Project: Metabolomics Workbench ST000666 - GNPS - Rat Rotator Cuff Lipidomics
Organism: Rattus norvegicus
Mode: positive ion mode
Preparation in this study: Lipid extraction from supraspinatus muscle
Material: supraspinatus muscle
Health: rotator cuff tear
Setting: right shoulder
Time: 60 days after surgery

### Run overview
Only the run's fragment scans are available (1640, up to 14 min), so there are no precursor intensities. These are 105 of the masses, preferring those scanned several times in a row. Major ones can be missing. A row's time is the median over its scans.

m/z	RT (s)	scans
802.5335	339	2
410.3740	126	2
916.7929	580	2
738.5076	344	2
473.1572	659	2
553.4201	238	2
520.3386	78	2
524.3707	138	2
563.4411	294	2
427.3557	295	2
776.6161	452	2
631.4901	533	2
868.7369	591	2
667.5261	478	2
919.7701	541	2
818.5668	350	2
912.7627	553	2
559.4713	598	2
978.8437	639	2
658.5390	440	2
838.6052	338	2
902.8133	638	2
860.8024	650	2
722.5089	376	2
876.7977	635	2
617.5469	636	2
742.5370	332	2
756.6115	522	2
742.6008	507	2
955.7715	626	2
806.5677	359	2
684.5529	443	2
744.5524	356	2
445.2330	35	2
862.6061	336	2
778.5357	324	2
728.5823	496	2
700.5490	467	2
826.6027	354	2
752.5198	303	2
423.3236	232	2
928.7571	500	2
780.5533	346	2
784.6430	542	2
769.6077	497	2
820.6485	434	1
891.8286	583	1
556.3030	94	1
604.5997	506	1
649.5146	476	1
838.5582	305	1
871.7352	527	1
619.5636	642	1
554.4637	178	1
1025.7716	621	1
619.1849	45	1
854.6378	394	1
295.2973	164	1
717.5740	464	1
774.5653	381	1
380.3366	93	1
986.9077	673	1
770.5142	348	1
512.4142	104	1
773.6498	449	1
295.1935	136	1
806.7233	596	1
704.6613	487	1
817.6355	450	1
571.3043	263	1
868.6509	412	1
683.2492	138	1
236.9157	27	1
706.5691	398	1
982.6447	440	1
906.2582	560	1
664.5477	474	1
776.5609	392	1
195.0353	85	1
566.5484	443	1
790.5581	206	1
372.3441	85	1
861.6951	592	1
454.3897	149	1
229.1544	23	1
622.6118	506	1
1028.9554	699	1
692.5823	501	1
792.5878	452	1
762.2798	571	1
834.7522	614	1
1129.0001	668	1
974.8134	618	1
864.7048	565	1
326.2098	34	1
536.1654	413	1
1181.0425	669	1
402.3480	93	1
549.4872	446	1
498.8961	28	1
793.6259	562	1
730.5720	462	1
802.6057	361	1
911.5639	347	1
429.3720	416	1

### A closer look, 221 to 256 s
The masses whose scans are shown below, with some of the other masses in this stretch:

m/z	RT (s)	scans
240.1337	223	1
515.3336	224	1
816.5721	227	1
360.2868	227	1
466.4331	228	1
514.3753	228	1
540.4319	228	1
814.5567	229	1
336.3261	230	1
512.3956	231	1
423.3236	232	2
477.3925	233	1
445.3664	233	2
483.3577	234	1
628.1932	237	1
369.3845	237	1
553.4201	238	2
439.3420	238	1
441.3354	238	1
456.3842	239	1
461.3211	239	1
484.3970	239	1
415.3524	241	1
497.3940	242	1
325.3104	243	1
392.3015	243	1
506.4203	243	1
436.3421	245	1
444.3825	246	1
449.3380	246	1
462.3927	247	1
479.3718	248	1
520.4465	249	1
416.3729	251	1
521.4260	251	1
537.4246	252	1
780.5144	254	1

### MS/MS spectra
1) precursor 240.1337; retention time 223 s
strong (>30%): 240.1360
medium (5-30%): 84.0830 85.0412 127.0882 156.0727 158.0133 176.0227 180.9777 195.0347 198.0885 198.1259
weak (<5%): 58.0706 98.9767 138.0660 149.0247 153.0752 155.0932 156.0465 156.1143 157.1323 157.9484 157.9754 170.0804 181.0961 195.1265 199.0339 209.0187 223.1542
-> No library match. Formula: undetermined. Mass differences fit C3H6 to 198.0885. Fragments with one fitting formula: 138.0660 C6H8N3O+.

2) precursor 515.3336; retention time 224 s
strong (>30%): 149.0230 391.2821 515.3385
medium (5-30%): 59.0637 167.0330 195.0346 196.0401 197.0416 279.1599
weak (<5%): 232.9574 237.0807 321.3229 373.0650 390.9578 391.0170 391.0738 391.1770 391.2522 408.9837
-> Tentative composition C29H48NaO6+. Estimated probability 0.58.
Peak formulas, by exact mass: 515.3385: C29H48NaO6+ precursor; 391.2821: C22H40NaO4+; 279.1599: C16H23O4+; 197.0416: C7H10NaO5+; 149.0230: C8H5O3+

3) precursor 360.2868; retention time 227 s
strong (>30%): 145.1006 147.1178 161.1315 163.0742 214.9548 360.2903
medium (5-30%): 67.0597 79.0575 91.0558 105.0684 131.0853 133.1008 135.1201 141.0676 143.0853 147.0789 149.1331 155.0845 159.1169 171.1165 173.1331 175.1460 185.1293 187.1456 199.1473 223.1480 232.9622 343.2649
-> Tentative composition C23H38NO2+. A better scan would help confirm this.

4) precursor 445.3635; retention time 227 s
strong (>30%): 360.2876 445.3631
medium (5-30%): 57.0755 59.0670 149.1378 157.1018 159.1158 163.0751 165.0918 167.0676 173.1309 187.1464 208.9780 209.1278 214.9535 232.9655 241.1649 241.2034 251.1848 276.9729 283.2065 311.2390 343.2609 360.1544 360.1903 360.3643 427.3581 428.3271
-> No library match. Tentative formulas, best first: C24H49N2O5+ 0.12. Fragments with one fitting formula: 157.1018 C12H13+.

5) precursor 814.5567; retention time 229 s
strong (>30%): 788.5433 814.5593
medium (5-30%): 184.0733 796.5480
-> Likely the lipid PC 36:4;O2 (C44H80NO10P, [M+H]+). Estimated probability 0.71.
Peak formulas, by exact mass: 814.5593: C44H81NO10P+ precursor; 796.5480: C44H79NO9P+; 788.5433: C42H79NO10P+; 184.0733: C5H15NO4P+

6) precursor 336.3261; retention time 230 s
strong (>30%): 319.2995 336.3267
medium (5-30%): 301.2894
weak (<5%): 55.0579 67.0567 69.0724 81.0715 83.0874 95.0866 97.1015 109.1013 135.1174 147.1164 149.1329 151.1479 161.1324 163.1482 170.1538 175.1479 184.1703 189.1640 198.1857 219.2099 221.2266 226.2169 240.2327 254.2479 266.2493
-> Ion formula C22H42NO+; adduct and structure open. Estimated probability 0.99.
Peak formulas, by exact mass: 336.3267: C22H42NO+ precursor; 319.2995: C22H39O+; 301.2894: C22H37+; 254.2479: C16H32NO+; 149.1329: C11H17+; 95.0866: C7H11+

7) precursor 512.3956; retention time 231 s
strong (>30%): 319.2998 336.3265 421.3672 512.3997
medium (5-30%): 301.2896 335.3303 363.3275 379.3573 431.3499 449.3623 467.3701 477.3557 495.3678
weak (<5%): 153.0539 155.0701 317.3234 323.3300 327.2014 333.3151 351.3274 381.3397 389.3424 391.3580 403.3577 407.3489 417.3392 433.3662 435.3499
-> Tentative composition C29H54NO6+. A better scan would help confirm this. Estimated probability 0.83.
Peak formulas, by exact mass: 512.3997: C29H54NO6+ precursor; 495.3678: C29H51O6+; 477.3557: C29H49O5+; 449.3623: C28H49O4+; 433.3662: C28H49O3+; 431.3499: C28H47O3+; 421.3672: C27H49O3+; 417.3392: C27H45O3+; 389.3424: C26H45O2+; 379.3573: C25H47O2+; 363.3275: C24H43O2+; 336.3265: C22H42NO+; 335.3303: C23H43O+; 333.3151: C23H41O+; 319.2998: C22H39O+; 301.2896: C22H37+

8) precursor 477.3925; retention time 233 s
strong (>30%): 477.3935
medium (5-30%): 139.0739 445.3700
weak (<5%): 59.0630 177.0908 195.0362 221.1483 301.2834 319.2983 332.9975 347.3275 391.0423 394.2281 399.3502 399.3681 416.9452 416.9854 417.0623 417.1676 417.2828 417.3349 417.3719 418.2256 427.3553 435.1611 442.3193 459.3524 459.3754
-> Tentative composition C30H53O4+.

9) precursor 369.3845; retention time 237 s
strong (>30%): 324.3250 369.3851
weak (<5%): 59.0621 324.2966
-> [M+H]+ of C23H48N2O; probably Stearamidopropyl dimethylamine, CCCCCCCCCCCCCCCCCC(=O)NCCCN(C)C or a near isomer. Estimated probability 0.81.
Peak formulas, by exact mass: 369.3851: C23H49N2O+ precursor; 324.3250: C21H42NO+

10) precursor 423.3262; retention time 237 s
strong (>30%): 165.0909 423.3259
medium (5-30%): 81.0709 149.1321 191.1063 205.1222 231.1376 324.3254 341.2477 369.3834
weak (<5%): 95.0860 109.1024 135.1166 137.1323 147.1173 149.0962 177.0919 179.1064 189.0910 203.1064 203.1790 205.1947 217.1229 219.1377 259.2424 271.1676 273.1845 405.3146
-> Tentative composition C29H43O2+. Estimated probability 0.61.
Peak formulas, by exact mass: 423.3259: C29H43O2+ precursor; 405.3146: C29H41O+; 341.2477: C23H33O2+; 273.1845: C18H25O2+; 231.1376: C15H19O2+; 217.1229: C14H17O2+; 205.1947: C15H25+; 205.1222: C13H17O2+; 203.1790: C15H23+; 203.1064: C13H15O2+; 191.1063: C12H15O2+; 179.1064: C11H15O2+; 177.0919: C11H13O2+; 165.0909: C10H13O2+; 149.1321: C11H17+; 149.0962: C10H13O+; 137.1323: C10H17+; 135.1166: C10H15+; 95.0860: C7H11+; 81.0709: C6H9+
Candidates, with the chance of each: CC(C)=CCCC(C)=CC=CC(C)=CCCC1(C)CCc2c(C)c(O)c(C)c(C)c2O1 as [M+H]+: 0.36; Vatiquinone, CC(C)=CCCC(C)=CCCC(C)=CCCC(C)(O)CCC1=C(C)C(=O)C(C)=C(C)C1=O as [M+H-H2O]+: 0.07; CC(C=CC1C(C)CCCC1(C)C)=CC=CC1(C)CCc2c(C)c(O)c(C)c(C)c2O1 as [M+H]+: 0.04; not listed: 0.53

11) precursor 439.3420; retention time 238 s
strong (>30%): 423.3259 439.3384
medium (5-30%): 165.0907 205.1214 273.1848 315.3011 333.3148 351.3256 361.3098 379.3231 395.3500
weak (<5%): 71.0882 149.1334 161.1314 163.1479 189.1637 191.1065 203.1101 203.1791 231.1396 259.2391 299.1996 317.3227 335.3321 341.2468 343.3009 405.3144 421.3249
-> Tentative composition C26H47O5+. A better scan would help confirm this.

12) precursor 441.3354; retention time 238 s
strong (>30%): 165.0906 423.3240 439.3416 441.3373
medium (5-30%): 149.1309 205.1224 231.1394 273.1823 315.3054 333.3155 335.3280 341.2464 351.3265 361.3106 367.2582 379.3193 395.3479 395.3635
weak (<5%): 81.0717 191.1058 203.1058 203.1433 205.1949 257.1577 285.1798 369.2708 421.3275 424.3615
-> Ion formula C29H45O3+; adduct and structure open. Estimated probability 0.98.
Peak formulas, by exact mass: 441.3373: C29H45O3+ precursor; 423.3240: C29H43O2+; 361.3106: C24H41O2+; 341.2464: C23H33O2+; 333.3155: C23H41O+; 315.3054: C23H39+; 231.1394: C15H19O2+; 205.1949: C15H25+; 205.1224: C13H17O2+; 203.1433: C14H19O+; 203.1058: C13H15O2+; 191.1058: C12H15O2+; 165.0906: C10H13O2+
Candidates for C29H44O3 [M+H]+, with the chance of each: Vatiquinone, CC(C)=CCCC(C)=CCCC(C)=CCCC(C)(O)CCC1=C(C)C(=O)C(C)=C(C)C1=O: 0.27; 13'-hydroxy-alpha-tocotrienol, CC(=CCCC(C)=CCCC(C)=CCCC1(C)CCc2c(C)c(O)c(C)c(C)c2O1)CO: 0.16; not listed: 0.57

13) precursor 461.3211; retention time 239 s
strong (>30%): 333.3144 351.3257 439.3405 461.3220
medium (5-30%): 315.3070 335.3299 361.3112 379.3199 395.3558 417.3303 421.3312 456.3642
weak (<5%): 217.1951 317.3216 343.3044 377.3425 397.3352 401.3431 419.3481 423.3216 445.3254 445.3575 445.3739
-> Tentative composition C26H46NaO5+. This ion alone may not settle the call.

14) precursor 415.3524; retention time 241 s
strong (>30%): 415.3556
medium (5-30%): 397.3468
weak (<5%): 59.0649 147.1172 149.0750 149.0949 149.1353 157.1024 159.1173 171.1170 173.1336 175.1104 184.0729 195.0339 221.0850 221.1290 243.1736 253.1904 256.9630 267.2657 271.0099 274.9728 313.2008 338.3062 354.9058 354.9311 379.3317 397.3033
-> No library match. Formula: undetermined. Mass differences fit 2 H2O to 379.3317. Fragments with one fitting formula: 173.1336 C13H17+, 171.1170 C13H15+, 159.1173 C12H15+, 147.1172 C11H15+.

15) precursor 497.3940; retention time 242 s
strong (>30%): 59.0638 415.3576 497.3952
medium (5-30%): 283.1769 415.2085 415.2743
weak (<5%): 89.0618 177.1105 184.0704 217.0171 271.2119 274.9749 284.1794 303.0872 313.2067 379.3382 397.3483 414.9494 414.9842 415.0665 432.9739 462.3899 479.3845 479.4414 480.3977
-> Tentative composition C28H53N2O5+. This ion alone may not settle the call.

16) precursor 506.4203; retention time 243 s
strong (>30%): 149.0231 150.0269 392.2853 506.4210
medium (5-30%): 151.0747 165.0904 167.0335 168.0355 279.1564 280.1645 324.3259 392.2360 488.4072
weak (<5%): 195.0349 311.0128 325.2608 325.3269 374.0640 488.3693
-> Tentative composition C31H56NO4+. Estimated probability 0.54.
Peak formulas, by exact mass: 506.4210: C31H56NO4+ precursor; 324.3259: C21H42NO+; 167.0335: C8H7O4+; 165.0904: C10H13O2+; 151.0747: C9H11O2+; 149.0231: C8H5O3+

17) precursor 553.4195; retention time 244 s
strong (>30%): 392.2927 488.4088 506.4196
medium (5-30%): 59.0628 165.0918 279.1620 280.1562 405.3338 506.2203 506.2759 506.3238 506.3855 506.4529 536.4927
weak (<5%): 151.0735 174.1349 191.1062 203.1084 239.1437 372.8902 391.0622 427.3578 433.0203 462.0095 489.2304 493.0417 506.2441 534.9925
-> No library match. Tentative formulas, best first: C31H57N2O6+ 0.27.

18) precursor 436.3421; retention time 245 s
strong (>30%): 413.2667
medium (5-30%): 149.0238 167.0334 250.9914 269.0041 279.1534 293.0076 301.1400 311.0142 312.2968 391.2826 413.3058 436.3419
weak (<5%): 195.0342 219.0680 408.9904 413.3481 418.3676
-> Ion formula C26H46NO4+; adduct and structure open. A better scan would help confirm this. Much of the strong signal is not assigned to this ion.

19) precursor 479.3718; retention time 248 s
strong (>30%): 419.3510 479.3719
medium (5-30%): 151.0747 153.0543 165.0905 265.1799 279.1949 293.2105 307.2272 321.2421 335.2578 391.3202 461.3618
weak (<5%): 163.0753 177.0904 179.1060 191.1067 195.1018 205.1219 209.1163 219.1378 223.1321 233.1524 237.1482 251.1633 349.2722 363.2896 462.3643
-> C29H51O5+; most likely C29H50O5 as [M+H]+. No structure assigned. Estimated probability 0.84.
Peak formulas, by exact mass: 479.3719: C29H51O5+ precursor; 461.3618: C29H49O4+; 419.3510: C27H47O3+; 391.3202: C25H43O3+; 363.2896: C23H39O3+; 349.2722: C22H37O3+; 335.2578: C21H35O3+; 321.2421: C20H33O3+; 307.2272: C19H31O3+; 293.2105: C18H29O3+; 279.1949: C17H27O3+; 265.1799: C16H25O3+; 251.1633: C15H23O3+; 237.1482: C14H21O3+; 223.1321: C13H19O3+; 219.1378: C14H19O2+; 209.1163: C12H17O3+; 205.1219: C13H17O2+; 195.1018: C11H15O3+; 191.1067: C12H15O2+; 179.1060: C11H15O2+; 177.0904: C11H13O2+; 165.0905: C10H13O2+; 163.0753: C10H11O2+; 153.0543: C8H9O3+; 151.0747: C9H11O2+

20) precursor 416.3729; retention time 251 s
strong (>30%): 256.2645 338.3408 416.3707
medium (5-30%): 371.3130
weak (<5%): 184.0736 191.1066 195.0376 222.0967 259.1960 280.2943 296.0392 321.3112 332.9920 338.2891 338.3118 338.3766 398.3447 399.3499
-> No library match. Tentative formulas, best first: C24H50NO4+ 0.77. Assuming C24H50NO4+: assigned ions: 338.3408 C22H44NO+, 256.2645 C16H34NO+.

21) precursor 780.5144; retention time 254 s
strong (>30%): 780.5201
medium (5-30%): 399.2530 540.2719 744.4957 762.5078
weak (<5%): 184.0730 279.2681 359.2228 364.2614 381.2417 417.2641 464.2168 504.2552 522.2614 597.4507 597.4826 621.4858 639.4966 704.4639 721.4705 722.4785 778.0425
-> Tentative composition C43H75NO9P+. Estimated probability 0.67.
Peak formulas, by exact mass: 780.5201: C43H75NO9P+ precursor; 762.5078: C43H73NO8P+; 744.4957: C43H71NO7P+; 722.4785: C40H69NO8P+; 721.4705: C40H68NO8P+•; 704.4639: C40H67NO7P+; 540.2719: C27H43NO8P+; 522.2614: C27H41NO7P+; 364.2614: C18H39NO4P+; 359.2228: C22H31O4+; 279.2681: C19H35O+; 184.0730: C5H15NO4P+

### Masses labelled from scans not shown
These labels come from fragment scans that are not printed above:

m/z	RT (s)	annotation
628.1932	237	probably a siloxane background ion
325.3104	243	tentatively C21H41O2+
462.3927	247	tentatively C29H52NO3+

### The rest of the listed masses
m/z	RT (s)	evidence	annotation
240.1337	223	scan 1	unassigned
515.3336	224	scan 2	tentatively C29H48NaO6+
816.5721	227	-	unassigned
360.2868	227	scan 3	tentatively C23H38NO2+
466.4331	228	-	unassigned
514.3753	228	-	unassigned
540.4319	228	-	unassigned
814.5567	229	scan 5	likely PC 36:4;O2, C44H80NO10P [M+H]+
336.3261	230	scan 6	C22H42NO+
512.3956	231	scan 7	tentatively C29H54NO6+
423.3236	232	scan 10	tentatively C29H43O2+
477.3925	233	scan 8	tentatively C30H53O4+
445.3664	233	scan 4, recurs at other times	unassigned (perhaps background, or a peak's tail)
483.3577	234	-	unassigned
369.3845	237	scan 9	likely Stearamidopropyl dimethylamine or an isomer, C23H48N2O [M+H]+, usually a lab contaminant
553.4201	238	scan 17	unassigned
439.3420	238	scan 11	tentatively C26H47O5+
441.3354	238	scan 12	C29H45O3+
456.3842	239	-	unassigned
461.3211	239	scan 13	tentatively C26H46NaO5+
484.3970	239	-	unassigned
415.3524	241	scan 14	unassigned
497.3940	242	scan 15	tentatively C28H53N2O5+
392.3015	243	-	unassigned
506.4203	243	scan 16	tentatively C31H56NO4+
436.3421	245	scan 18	probably C26H46NO4+ (the spectrum may be mixed)
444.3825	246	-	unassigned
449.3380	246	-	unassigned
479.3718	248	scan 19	probably C29H50O5 [M+H]+
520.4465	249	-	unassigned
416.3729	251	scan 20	unassigned
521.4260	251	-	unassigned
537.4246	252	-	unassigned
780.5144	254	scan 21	tentatively C43H75NO9P+